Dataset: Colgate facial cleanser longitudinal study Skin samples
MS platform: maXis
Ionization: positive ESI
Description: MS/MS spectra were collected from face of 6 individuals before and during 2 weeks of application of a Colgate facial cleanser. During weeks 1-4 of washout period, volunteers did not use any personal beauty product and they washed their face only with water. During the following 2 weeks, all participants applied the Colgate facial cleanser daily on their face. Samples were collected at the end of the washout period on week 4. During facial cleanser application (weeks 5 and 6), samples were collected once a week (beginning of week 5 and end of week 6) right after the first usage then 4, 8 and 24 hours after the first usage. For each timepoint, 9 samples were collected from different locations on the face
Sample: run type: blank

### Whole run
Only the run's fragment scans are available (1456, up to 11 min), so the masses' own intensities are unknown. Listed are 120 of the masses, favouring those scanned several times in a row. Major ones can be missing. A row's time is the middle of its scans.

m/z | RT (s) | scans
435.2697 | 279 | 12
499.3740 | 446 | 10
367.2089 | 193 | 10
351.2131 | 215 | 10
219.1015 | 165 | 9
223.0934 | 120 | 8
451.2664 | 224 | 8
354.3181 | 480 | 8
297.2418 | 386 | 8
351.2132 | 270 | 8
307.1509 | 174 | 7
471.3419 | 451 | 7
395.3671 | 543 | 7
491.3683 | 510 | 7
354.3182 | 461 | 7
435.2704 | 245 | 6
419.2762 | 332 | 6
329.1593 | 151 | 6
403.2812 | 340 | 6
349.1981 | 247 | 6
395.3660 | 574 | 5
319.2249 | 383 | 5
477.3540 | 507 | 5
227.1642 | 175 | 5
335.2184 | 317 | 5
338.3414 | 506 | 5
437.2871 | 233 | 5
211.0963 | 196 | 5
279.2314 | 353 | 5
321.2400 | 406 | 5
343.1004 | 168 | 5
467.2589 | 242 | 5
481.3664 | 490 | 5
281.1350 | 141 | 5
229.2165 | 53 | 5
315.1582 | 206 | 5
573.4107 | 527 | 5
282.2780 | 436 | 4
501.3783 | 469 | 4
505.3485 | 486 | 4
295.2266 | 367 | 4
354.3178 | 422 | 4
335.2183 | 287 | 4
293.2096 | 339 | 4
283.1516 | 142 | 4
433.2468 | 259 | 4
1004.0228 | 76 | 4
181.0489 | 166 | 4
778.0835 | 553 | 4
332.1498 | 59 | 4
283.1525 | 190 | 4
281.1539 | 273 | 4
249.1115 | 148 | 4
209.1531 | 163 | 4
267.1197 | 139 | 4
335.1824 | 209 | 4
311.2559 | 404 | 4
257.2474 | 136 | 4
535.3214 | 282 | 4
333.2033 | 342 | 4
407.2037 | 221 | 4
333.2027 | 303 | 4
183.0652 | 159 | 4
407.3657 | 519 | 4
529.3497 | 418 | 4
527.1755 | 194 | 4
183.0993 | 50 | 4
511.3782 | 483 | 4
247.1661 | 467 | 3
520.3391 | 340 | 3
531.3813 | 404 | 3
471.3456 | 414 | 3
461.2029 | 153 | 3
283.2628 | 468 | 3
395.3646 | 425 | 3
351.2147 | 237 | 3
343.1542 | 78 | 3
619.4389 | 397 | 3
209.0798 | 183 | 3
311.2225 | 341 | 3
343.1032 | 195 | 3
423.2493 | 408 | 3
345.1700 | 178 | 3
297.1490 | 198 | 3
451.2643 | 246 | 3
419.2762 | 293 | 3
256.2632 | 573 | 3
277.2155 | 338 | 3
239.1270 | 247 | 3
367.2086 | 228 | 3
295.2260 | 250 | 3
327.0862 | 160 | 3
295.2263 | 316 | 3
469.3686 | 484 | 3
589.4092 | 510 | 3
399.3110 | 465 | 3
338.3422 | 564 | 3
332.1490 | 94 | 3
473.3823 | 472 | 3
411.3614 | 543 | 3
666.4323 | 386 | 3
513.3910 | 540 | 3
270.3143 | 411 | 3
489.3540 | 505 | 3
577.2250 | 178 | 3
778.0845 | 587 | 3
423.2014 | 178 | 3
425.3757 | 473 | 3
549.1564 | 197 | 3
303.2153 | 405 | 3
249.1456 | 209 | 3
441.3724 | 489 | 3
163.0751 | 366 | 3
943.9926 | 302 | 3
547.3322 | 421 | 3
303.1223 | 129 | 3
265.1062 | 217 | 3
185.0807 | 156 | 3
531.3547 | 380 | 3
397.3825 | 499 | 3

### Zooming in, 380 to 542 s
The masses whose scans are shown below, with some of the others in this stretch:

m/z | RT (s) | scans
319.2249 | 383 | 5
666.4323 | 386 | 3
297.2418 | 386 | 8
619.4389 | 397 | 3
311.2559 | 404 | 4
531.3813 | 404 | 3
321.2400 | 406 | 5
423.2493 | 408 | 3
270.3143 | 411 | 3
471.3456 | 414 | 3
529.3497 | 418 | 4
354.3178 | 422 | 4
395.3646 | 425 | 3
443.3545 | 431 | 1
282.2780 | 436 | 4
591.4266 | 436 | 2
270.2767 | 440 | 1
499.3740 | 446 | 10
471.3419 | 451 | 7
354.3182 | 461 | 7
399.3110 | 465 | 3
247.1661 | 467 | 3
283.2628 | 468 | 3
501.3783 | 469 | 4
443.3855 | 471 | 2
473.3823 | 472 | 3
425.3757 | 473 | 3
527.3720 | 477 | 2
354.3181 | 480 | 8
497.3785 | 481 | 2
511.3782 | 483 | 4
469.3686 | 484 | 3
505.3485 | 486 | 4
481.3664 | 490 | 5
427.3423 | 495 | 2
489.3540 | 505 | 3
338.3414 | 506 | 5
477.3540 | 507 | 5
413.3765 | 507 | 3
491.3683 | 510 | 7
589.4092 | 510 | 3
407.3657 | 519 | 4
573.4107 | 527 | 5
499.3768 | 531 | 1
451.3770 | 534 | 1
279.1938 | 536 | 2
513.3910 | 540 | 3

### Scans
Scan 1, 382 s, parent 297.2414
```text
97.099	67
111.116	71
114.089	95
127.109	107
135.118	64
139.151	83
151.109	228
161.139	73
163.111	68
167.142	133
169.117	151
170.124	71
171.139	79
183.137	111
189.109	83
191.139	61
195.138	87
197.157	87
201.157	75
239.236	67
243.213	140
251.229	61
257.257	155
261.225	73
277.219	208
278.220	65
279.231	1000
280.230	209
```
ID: Ion formula C18H33O3+; adduct and structure open. Confidence 0.98.
Assigned peaks: m/z 111.116 C8H15+ (loss of C10H18O3) | m/z 163.111 C11H15O+ | m/z 167.142 C11H19O+ (loss of C7H14O2) | m/z 183.137 C11H19O2+ (loss of C7H14O) | m/z 195.138 C12H19O2+ (loss of C6H14O) | m/z 239.236 C16H31O+ (loss of C2H2O2) | m/z 279.231 C18H31O2+ (loss of H2O)

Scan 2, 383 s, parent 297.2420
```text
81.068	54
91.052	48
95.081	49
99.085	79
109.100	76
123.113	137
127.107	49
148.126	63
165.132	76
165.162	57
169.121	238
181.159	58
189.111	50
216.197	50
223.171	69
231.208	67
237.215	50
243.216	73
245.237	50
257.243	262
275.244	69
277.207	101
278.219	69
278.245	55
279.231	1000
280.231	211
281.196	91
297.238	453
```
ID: Ion formula C18H33O3+; adduct and structure open. Confidence 1.00.
Assigned peaks: m/z 81.068 C6H9+ | m/z 109.100 C8H13+ (loss of C10H20O3) | m/z 181.159 C12H21O+ (loss of C6H12O2) | m/z 231.208 C17H27+ | m/z 279.231 C18H31O2+ (loss of H2O) | m/z 297.238 precursor

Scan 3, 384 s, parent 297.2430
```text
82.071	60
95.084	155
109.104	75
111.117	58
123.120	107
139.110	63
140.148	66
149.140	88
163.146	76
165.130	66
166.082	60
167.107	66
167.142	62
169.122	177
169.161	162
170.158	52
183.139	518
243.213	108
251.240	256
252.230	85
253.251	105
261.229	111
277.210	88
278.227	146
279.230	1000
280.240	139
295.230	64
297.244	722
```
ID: Ion formula C18H33O3+; adduct and structure open. Confidence 0.95.
Assigned peaks: m/z 95.084 C7H11+ | m/z 111.117 C8H15+ (loss of C10H18O3) | m/z 139.110 C9H15O+ (loss of C9H18O2) | m/z 167.107 C10H15O2+ (loss of C8H18O) | m/z 167.142 C11H19O+ (loss of C7H14O2) | m/z 169.122 C10H17O2+ (loss of C8H16O) | m/z 183.139 C11H19O2+ (loss of C7H14O) | m/z 253.251 C17H33O+ (loss of CO2) | m/z 279.230 C18H31O2+ (loss of H2O) | m/z 297.244 precursor

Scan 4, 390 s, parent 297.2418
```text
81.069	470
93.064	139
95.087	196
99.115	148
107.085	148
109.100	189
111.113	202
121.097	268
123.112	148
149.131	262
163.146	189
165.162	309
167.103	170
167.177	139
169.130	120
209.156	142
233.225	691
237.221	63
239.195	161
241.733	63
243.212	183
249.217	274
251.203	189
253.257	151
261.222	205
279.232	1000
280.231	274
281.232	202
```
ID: Ion formula C18H33O3+; adduct and structure open. Confidence 1.00.
Assigned peaks: m/z 81.069 C6H9+ | m/z 95.087 C7H11+ | m/z 99.115 C7H15+ (loss of C11H18O3) | m/z 107.085 C8H11+ (loss of C10H22O3) | m/z 109.100 C8H13+ (loss of C10H20O3) | m/z 149.131 C11H17+ (loss of C7H16O3) | m/z 233.225 C17H29+ (loss of CH2O2 + H2O) | m/z 237.221 C16H29O+ (loss of C2H4O2) | m/z 243.212 C18H27+ (loss of 3 H2O) | m/z 261.222 C18H29O+ (loss of 2 H2O) | m/z 279.232 C18H31O2+ (loss of H2O)

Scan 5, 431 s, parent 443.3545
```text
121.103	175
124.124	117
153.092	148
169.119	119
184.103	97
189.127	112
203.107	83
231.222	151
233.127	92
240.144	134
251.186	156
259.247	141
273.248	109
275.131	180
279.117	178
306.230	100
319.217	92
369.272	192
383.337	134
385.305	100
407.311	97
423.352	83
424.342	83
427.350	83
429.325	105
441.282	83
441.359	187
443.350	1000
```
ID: Tentative composition C29H47O3+. This scan alone may not settle the call. Some main peaks are unassigned, so the spectrum may be mixed.

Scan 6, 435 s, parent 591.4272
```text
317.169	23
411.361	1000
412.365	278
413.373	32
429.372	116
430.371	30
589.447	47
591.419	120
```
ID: C35H59O7+; most likely C35H58O7 as [M+H]+. No structure assigned. Confidence 0.94.
Possible structures for C35H58O7 [M+H]+ (probability): 0.47 CCC(CCC(C)C1CCC2C3C(=O)C=C4CC(OC5OC(CO)C(O)C(O)C5O)CCC4(C)C3CCC12C)C(C)C | 0.53 not listed
Assigned peaks: m/z 411.361 C29H47O+ (loss of C6H12O6) | m/z 429.372 C29H49O2+ (loss of C6H10O5) | m/z 591.419 precursor

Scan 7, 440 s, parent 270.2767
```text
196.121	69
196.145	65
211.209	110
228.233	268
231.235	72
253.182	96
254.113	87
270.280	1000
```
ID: Ion formula C17H36NO+; adduct and structure open. This scan alone may not settle the call.

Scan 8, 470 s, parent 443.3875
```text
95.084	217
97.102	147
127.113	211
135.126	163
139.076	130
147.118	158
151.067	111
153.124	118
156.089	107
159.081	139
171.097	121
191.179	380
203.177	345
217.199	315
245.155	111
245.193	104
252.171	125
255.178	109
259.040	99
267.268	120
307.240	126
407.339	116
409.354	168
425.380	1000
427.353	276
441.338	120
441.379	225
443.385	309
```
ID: Ion formula C30H51O2+; adduct and structure open. Confidence 0.97.
Assigned peaks: m/z 95.084 C7H11+ | m/z 97.102 C7H13+ | m/z 127.113 C8H15O+ | m/z 139.076 C8H11O2+ | m/z 159.081 C11H11O+ | m/z 191.179 C14H23+ | m/z 245.155 C16H21O2+ (loss of C14H30) | m/z 267.268 C18H35O+ (loss of C12H16O) | m/z 425.380 C30H49O+ (loss of H2O) | m/z 427.353 C29H47O2+ (loss of CH4)

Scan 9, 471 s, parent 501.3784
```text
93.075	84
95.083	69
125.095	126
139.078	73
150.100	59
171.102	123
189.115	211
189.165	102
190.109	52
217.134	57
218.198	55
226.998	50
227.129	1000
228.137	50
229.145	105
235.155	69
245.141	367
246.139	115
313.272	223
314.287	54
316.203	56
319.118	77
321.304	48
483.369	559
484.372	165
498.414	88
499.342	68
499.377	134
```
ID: Ion formula C28H53O7+; adduct and structure open. This ion alone may not settle the call. Confidence 0.93.
Assigned peaks: m/z 125.095 C8H13O+ | m/z 171.102 C9H15O3+ | m/z 227.129 C12H19O4+ | m/z 235.155 C11H23O5+ | m/z 313.272 C19H37O3+ (loss of C9H16O4) | m/z 483.369 C28H51O6+ (loss of H2O)

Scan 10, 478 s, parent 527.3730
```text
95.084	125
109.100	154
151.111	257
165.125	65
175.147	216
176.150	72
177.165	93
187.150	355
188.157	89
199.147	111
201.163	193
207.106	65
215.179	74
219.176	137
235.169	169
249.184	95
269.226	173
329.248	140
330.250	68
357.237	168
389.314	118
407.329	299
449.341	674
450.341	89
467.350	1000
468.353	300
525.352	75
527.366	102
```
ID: Ion formula C33H51O5+; adduct and structure open. Confidence 0.99.
Possible structures for C33H50O5 [M+H]+ (probability): 0.06 COC(=O)C12CCC3(C)C(=CCC4C5(C)CCC(=O)C(C)(C)C5CCC43C)C1CC(C)(C)C(OC(C)=O)C2 | 0.05 COC(=O)C12CCC(C)=C(C=CC34OC3(C)CCC3C(C)(C)C(OC(C)=O)CCC34C)C1CC(C)(C)CC2 | 0.89 not listed
Assigned peaks: m/z 109.100 C8H13+ | m/z 151.111 C10H15O+ | m/z 175.147 C13H19+ | m/z 177.165 C13H21+ | m/z 199.147 C15H19+ | m/z 201.163 C15H21+ | m/z 215.179 C16H23+ | m/z 219.176 C15H23O+ | m/z 235.169 C15H23O2+ | m/z 249.184 C16H25O2+ | m/z 269.226 C20H29+ | m/z 329.248 C22H33O2+ (loss of C11H18O3) | m/z 407.329 C29H43O+ (loss of C4H8O4) | m/z 449.341 C31H45O2+ (loss of C2H6O3) | m/z 467.350 C31H47O3+ (loss of C2H4O2) | m/z 527.366 precursor

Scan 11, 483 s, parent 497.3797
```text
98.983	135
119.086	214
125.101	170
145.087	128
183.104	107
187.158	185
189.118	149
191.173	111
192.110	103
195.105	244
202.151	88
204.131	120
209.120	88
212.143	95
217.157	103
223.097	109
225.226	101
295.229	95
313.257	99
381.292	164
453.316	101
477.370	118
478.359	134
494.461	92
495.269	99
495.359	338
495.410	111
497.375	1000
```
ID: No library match. No formula scored well. Small ions: 119.086 C9H11+.

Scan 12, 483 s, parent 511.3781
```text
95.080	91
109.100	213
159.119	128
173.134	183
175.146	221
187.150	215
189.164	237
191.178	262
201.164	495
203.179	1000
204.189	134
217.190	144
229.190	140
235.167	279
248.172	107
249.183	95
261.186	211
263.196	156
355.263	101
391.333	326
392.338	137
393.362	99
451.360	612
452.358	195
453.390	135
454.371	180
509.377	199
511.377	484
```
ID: Ion formula C33H51O4+; adduct and structure open. Confidence 0.96. Likely class: Prenol lipids.
Assigned peaks: m/z 109.100 C8H13+ | m/z 189.164 C14H21+ | m/z 191.178 C14H23+ | m/z 201.164 C15H21+ | m/z 203.179 C15H23+ | m/z 249.183 C16H25O2+ | m/z 261.186 C17H25O2+ | m/z 355.263 C24H35O2+ (loss of C9H16O2) | m/z 391.333 C29H43+ (loss of C4H8O4) | m/z 451.360 C31H47O2+ (loss of C2H4O2) | m/z 511.377 precursor

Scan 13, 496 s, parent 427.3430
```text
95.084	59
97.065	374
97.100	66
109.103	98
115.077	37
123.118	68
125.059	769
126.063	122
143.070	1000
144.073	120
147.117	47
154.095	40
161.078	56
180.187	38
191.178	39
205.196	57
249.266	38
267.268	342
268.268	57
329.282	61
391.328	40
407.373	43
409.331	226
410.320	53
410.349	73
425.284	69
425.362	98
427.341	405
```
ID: C25H47O5+; most likely C25H46O5 as [M+H]+. No structure assigned. Confidence 0.84.
Assigned peaks: m/z 95.084 C7H11+ | m/z 97.065 C6H9O+ | m/z 97.100 C7H13+ | m/z 125.059 C7H9O2+ | m/z 143.070 C7H11O3+ | m/z 147.117 C11H15+ | m/z 205.196 C15H25+ | m/z 267.268 C18H35O+ (loss of C7H12O4) | m/z 329.282 C23H37O+ | m/z 409.331 C25H45O4+ (loss of H2O) | m/z 427.341 precursor

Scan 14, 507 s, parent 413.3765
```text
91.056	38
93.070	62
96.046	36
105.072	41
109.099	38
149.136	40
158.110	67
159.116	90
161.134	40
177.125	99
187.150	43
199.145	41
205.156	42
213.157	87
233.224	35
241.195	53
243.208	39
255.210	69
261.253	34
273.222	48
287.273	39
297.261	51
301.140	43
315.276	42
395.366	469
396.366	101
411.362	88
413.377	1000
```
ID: Ion formula C29H49O+; adduct and structure open. Confidence 0.99. Likely class: Steroids and steroid derivatives.
Possible structures for C29H48O [M+H]+ (probability): 0.14 24-Methylenelophenol, C=C(CCC(C)C1CCC2C3=CCC4C(C)C(O)CCC4(C)C3CCC21C)C(C)C | 0.86 not listed
Assigned peaks: m/z 93.070 C7H9+ | m/z 159.116 C12H15+ | m/z 241.195 C18H25+ (loss of C11H24O) | m/z 255.210 C19H27+ (loss of C10H22O) | m/z 273.222 C19H29O+ (loss of C10H20) | m/z 287.273 C21H35+ (loss of C8H14O) | m/z 395.366 C29H47+ (loss of H2O) | m/z 413.377 precursor

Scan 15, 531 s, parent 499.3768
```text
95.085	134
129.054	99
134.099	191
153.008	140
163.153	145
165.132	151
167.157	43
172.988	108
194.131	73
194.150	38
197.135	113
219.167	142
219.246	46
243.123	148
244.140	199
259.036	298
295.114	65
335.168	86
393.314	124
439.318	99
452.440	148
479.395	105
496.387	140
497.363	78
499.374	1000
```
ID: Tentative composition C30H52NaO4+. This ion alone may not settle the call. Some main peaks are unassigned, so the spectrum may be mixed.

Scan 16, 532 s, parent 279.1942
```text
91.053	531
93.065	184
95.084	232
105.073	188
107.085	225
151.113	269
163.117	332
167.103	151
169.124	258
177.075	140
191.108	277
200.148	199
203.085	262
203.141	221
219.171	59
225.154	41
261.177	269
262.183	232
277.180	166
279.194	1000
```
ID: Tentative composition C17H27O3+. This scan alone may not settle the call. Some main peaks are unassigned, so the spectrum may be mixed.

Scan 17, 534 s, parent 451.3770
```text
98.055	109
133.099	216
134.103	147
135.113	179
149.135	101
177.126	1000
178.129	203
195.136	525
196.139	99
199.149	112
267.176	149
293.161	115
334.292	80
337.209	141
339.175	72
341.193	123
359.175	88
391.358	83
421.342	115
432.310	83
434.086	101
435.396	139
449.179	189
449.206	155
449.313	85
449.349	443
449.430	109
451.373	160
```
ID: Tentative composition C28H51O4+. Some main peaks are unassigned, so the spectrum may be mixed.

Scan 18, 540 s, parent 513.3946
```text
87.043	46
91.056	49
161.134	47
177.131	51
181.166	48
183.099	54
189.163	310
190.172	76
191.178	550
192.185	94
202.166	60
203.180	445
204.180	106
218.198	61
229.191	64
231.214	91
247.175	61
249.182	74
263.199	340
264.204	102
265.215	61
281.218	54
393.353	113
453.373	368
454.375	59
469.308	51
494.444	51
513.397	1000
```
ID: Ion formula C33H53O4+; adduct and structure open. Confidence 1.00.
Assigned peaks: m/z 87.043 C4H7O2+ | m/z 189.163 C14H21+ | m/z 191.178 C14H23+ | m/z 203.180 C15H23+ | m/z 263.199 C17H27O2+ | m/z 265.215 C17H29O2+ | m/z 393.353 C29H45+ (loss of C4H8O4) | m/z 453.373 C31H49O2+ (loss of C2H4O2) | m/z 513.397 precursor

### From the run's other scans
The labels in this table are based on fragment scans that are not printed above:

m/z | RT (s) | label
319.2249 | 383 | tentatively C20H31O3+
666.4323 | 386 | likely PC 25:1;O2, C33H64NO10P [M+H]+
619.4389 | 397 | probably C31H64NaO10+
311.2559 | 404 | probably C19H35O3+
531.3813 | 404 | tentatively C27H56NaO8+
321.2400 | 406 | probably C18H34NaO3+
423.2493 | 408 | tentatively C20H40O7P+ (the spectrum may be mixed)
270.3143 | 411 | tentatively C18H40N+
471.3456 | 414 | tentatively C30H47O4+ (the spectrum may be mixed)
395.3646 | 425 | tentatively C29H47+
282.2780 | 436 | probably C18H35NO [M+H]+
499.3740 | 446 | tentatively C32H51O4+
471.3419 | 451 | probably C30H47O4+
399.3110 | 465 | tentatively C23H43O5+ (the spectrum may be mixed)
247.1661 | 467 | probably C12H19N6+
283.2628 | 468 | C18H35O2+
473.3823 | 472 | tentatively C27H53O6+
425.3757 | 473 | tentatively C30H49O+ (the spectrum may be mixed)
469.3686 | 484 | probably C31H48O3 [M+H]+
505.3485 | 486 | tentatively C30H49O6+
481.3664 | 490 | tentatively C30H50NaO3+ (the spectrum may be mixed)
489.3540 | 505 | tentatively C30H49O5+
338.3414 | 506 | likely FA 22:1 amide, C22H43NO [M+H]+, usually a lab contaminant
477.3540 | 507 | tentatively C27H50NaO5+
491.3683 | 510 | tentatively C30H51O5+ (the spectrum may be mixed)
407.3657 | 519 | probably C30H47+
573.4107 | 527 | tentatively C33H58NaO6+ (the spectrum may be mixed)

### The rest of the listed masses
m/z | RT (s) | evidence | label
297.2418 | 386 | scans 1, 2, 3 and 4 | C18H33O3+
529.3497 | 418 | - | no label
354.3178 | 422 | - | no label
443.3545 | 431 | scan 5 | tentatively C29H47O3+ (the spectrum may be mixed)
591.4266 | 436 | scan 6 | probably C35H58O7 [M+H]+
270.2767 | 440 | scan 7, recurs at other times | probably C17H36NO+ (perhaps background, or a peak's tail)
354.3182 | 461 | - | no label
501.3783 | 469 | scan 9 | probably C28H53O7+
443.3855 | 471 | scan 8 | C30H51O2+
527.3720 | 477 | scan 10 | C33H51O5+
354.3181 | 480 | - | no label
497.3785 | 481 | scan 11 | no label
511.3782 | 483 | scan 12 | C33H51O4+
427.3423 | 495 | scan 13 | probably C25H46O5 [M+H]+
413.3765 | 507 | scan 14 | C29H49O+
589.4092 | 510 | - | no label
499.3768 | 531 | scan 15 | tentatively C30H52NaO4+ (the spectrum may be mixed)
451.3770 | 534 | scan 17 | tentatively C28H51O4+ (the spectrum may be mixed)
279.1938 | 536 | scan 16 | tentatively C17H27O3+ (the spectrum may be mixed)
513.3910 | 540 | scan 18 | C33H53O4+